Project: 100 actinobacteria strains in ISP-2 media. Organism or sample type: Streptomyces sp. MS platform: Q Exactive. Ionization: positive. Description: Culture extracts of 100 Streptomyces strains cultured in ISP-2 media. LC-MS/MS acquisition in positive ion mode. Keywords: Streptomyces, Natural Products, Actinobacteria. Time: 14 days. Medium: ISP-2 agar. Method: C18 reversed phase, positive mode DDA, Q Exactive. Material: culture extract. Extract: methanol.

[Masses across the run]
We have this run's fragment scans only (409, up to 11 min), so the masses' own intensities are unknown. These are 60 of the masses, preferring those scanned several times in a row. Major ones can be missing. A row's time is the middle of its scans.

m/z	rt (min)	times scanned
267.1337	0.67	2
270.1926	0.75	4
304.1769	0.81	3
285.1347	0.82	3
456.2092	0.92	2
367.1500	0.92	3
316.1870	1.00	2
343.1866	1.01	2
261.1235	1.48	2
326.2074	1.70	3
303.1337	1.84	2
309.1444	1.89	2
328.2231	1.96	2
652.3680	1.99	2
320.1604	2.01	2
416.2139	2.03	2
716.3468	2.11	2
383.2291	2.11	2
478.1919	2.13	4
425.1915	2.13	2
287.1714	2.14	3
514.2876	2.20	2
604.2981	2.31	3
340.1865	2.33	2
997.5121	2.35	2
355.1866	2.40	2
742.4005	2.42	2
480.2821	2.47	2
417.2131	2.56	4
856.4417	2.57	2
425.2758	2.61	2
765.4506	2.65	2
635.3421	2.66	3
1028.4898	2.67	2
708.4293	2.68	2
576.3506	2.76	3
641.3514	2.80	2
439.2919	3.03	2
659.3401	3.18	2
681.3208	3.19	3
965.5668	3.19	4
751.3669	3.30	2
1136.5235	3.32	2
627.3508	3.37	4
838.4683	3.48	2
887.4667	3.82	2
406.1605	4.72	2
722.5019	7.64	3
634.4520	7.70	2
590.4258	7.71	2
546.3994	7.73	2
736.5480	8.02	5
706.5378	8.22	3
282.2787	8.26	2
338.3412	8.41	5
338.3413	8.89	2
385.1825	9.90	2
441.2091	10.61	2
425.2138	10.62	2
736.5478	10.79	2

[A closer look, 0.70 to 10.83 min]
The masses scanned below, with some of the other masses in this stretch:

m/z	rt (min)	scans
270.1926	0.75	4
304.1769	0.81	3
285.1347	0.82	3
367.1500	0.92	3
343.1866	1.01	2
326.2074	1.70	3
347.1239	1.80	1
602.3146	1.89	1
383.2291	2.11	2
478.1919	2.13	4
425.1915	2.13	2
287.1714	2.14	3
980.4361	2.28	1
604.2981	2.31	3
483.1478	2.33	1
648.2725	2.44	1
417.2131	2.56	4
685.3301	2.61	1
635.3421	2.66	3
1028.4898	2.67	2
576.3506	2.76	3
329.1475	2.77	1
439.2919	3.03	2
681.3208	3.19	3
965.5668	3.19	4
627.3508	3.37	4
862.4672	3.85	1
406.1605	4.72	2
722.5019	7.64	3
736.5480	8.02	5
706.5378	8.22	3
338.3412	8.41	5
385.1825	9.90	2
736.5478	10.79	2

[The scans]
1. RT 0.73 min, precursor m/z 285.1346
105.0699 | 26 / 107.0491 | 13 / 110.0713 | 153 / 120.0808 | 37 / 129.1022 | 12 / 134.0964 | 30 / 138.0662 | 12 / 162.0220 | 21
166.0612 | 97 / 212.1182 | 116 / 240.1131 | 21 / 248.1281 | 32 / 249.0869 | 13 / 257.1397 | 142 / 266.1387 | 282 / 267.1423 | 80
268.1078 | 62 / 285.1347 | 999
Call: Ion formula probably C15H17N4O2+.
Fragment ions: m/z 105.0699 C8H9+ | m/z 107.0491 C7H7O+ | m/z 110.0713 C5H8N3+ | m/z 120.0808 C8H10N+ | m/z 134.0964 C9H12N+ | m/z 138.0662 C6H8N3O+ | m/z 166.0612 C7H8N3O2+ | m/z 212.1182 C13H14N3+ (C2H3NO2 lost) | m/z 240.1131 C14H14N3O+ (CH3NO lost) | m/z 257.1397 C14H17N4O+ (CO lost) | m/z 268.1078 C15H14N3O2+ (NH3 lost) | m/z 285.1347 C15H17N4O2+ (precursor)
Candidates for C15H16N4O2 [M+H]+, with the chance of each: CYCLO(-HIS-PHE), O=C1NC(Cc2cnc[nH]2)C(=O)NC1Cc1ccccc1, p=0.34 | something else, p=0.66

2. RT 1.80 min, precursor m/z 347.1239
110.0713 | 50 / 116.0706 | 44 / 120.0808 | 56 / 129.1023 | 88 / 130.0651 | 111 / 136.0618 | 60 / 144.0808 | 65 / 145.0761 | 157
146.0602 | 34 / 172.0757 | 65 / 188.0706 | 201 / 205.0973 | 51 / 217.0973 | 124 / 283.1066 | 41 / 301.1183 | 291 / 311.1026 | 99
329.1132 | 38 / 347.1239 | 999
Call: Likely formula C17H18N2O6 ([M+H]+, ion C17H19N2O6+).
Fragment ions: m/z 116.0706 C5H10NO2+ | m/z 120.0808 C8H10N+ | m/z 130.0651 C9H8N+ | m/z 144.0808 C10H10N+ | m/z 145.0761 C9H9N2+ | m/z 146.0602 C9H8NO+ | m/z 172.0757 C11H10NO+ | m/z 188.0706 C11H10NO2+ | m/z 205.0973 C11H13N2O2+ | m/z 217.0973 C12H13N2O2+ | m/z 283.1066 C16H15N2O3+ (CH2O2 + H2O lost) | m/z 301.1183 C16H17N2O4+ (CH2O2 lost) | m/z 311.1026 C17H15N2O4+ (2 H2O lost) | m/z 329.1132 C17H17N2O5+ (H2O lost) | m/z 347.1239 C17H19N2O6+ (precursor)

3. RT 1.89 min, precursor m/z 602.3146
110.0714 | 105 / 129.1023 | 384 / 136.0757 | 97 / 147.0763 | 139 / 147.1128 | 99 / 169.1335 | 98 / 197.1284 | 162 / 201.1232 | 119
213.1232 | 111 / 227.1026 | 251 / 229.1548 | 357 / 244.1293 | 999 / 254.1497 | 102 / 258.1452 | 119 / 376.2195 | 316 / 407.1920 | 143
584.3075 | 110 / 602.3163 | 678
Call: Ion formula probably C25H44N7O10+.
Fragment ions: m/z 110.0714 C5H8N3+ | m/z 136.0757 C8H10NO+ | m/z 147.0763 C5H11N2O3+ | m/z 147.1128 C6H15N2O2+ | m/z 169.1335 C9H17N2O+ | m/z 197.1284 C10H17N2O2+ | m/z 201.1232 C9H17N2O3+ | m/z 213.1232 C10H17N2O3+ | m/z 227.1026 C10H15N2O4+ | m/z 229.1548 C11H21N2O3+ | m/z 254.1497 C12H20N3O3+ | m/z 376.2195 C15H30N5O6+ | m/z 602.3163 C25H44N7O10+ (precursor)

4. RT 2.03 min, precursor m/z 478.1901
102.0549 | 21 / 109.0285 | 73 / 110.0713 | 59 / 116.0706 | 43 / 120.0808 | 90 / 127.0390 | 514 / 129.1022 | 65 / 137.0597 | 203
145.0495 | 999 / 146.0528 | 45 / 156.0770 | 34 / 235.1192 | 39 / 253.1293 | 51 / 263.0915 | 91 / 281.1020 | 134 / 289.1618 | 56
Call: [M+NH4]+ of C20H28O12; a weak lead is O=C(Cc1ccccc1)OCC1OC(OC2OC(CO)C(O)C(O)C2O)C(O)C(O)C1O or something close to it. Likely class: Organooxygen compounds.
Fragment ions: m/z 109.0285 C6H5O2+ | m/z 127.0390 C6H7O3+ | m/z 137.0597 C8H9O2+ | m/z 145.0495 C6H9O4+ | m/z 253.1293 C10H21O7+ | m/z 281.1020 C14H17O6+
Candidates for C20H28O12 [M+NH4]+, with the chance of each: O=C(Cc1ccccc1)OCC1OC(OC2OC(CO)C(O)C(O)C2O)C(O)C(O)C1O, p=0.12 | O=C(Cc1ccccc1)OCC1OC(OC2(CO)OC(CO)C(O)C2O)C(O)C(O)C1O, p=0.12 | something else, p=0.76

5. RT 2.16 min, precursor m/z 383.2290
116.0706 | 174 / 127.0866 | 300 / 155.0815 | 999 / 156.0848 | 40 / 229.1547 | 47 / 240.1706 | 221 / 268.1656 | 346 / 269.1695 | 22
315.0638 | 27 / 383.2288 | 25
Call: Likely formula C18H30N4O5 ([M+H]+, ion C18H31N4O5+).
Fragment ions: m/z 116.0706 C5H10NO2+ | m/z 127.0866 C6H11N2O+ | m/z 155.0815 C7H11N2O2+ | m/z 229.1547 C11H21N2O3+ | m/z 240.1706 C12H22N3O2+ | m/z 268.1656 C13H22N3O3+ | m/z 383.2288 C18H31N4O5+ (precursor)
Candidates for C18H30N4O5 [M+H]+, with the chance of each: CCC(C)C(NC(=O)C1CCCN1C(=O)CN)C(=O)N1CCCC1C(=O)O, p=0.16 | CC(C)CC(NC(=O)C1CCCN1C(=O)CN)C(=O)N1CCCC1C(=O)O (in silico), p=0.04 | something else, p=0.80

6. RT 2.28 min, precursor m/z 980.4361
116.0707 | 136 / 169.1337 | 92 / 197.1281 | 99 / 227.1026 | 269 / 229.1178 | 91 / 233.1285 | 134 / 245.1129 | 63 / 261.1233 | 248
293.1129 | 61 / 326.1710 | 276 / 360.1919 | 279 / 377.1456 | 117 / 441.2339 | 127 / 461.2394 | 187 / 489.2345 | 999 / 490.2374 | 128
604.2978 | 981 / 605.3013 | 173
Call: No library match. Formula: undetermined. Low-mass fragments fit 169.1337 C9H17N2O+, 116.0707 C5H10NO2+.

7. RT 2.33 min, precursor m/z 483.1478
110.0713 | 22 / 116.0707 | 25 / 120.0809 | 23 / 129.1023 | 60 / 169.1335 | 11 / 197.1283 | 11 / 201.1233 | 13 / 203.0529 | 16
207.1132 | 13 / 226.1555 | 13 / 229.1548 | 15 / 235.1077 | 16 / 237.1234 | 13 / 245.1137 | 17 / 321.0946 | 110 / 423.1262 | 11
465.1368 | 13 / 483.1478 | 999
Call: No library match. Formula: undetermined. Mass differences fit H2O to 465.1368, C2H4O2 to 423.1262, C6H10O5 to 321.0946. Low-mass fragments fit 120.0809 C8H10N+, 116.0707 C5H10NO2+. Possible markers: 120.0809 (phenylalanine immonium).

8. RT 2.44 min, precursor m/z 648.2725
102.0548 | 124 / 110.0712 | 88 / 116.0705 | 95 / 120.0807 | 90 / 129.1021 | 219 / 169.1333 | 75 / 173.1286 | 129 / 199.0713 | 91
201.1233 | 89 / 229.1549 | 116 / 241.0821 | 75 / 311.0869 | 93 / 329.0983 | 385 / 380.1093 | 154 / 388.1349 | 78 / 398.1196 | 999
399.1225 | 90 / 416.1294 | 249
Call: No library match. Formula: undetermined. Low-mass fragments fit 120.0807 C8H10N+, 116.0705 C5H10NO2+, 110.0712 C5H8N3+, 102.0548 C4H8NO2+.

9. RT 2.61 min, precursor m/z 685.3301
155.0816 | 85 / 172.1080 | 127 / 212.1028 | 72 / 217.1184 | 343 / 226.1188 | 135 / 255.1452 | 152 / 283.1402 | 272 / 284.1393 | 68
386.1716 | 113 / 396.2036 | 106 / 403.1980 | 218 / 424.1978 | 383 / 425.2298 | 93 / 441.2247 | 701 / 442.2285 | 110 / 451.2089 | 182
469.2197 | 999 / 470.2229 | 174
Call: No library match. Formula: undetermined. Low-mass fragments fit 155.0816 C7H11N2O2+.

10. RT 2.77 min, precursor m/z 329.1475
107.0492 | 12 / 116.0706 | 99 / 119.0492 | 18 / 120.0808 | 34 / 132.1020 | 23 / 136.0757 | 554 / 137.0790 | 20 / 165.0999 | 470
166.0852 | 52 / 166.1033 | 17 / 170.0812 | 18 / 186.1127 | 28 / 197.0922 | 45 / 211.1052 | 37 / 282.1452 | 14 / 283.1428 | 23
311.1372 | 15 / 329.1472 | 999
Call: Likely formula C16H22N2O4 ([M+Na]+, ion C16H22N2NaO4+).
Fragment ions: m/z 116.0706 C5H10NO2+ | m/z 120.0808 C8H10N+ | m/z 132.1020 C6H14NO2+ | m/z 136.0757 C8H10NO+ | m/z 165.0999 C7H14N2NaO+ | m/z 186.1127 C9H16NO3+ | m/z 197.0922 C9H13N2O3+ | m/z 211.1052 C8H16N2NaO3+ | m/z 283.1428 C15H20N2NaO2+ (CH2O2 lost) | m/z 329.1472 C16H22N2NaO4+ (precursor)

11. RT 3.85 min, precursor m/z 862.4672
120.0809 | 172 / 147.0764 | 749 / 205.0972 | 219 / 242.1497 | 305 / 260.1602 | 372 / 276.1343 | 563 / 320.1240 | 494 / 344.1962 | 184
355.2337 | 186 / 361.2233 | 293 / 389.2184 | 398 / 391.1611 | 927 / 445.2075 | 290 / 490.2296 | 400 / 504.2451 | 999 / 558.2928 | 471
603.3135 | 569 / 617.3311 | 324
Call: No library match. Formula: undetermined. Low-mass fragments fit 147.0764 C5H11N2O3+, 120.0809 C8H10N+. Possible markers: 120.0809 (phenylalanine immonium).

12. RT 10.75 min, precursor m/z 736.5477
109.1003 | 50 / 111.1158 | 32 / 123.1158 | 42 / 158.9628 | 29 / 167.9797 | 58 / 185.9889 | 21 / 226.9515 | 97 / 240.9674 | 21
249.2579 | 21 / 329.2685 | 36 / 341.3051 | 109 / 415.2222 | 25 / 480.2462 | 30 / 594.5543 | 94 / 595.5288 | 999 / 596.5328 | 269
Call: Ion formula C39H79NO9P+; adduct and structure open.
Fragment ions: m/z 109.1003 C8H13+ | m/z 341.3051 C21H41O3+ | m/z 595.5288 C37H71O5+

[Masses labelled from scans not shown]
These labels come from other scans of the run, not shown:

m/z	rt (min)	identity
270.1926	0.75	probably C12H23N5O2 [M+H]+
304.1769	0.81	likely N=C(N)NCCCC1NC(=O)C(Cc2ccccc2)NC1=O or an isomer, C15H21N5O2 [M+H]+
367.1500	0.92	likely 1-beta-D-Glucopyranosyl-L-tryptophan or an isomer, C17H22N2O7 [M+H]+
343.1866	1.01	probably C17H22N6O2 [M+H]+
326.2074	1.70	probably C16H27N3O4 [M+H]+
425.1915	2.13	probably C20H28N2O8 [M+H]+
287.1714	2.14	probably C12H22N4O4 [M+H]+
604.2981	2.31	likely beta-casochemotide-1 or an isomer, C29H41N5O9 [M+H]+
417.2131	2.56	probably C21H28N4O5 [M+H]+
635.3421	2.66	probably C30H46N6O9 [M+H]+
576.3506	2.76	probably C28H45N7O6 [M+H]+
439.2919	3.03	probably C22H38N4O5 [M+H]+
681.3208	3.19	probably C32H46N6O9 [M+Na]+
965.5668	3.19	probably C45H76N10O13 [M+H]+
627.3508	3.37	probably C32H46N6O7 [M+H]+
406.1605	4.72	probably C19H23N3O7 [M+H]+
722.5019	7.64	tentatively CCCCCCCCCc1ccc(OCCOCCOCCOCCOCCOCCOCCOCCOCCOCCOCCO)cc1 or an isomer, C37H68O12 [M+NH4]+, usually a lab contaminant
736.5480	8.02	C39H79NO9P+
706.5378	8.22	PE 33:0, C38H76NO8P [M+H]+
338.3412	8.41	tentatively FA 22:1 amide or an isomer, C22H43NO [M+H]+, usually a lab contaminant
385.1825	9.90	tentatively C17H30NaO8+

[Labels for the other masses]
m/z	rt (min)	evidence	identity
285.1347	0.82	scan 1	tentatively C15H17N4O2+
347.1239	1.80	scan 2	probably C17H18N2O6 [M+H]+
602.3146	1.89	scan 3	tentatively C25H44N7O10+
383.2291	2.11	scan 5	probably C18H30N4O5 [M+H]+
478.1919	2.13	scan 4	tentatively O=C(Cc1ccccc1)OCC1OC(OC2OC(CO)C(O)C(O)C2O)C(O)C(O)C1O or an isomer, C20H28O12 [M+NH4]+
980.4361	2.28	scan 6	unknown
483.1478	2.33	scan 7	unknown
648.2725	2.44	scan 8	unknown
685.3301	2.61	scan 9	unknown
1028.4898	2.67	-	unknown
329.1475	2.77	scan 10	probably C16H22N2O4 [M+Na]+
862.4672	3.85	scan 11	unknown
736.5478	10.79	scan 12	C39H79NO9P+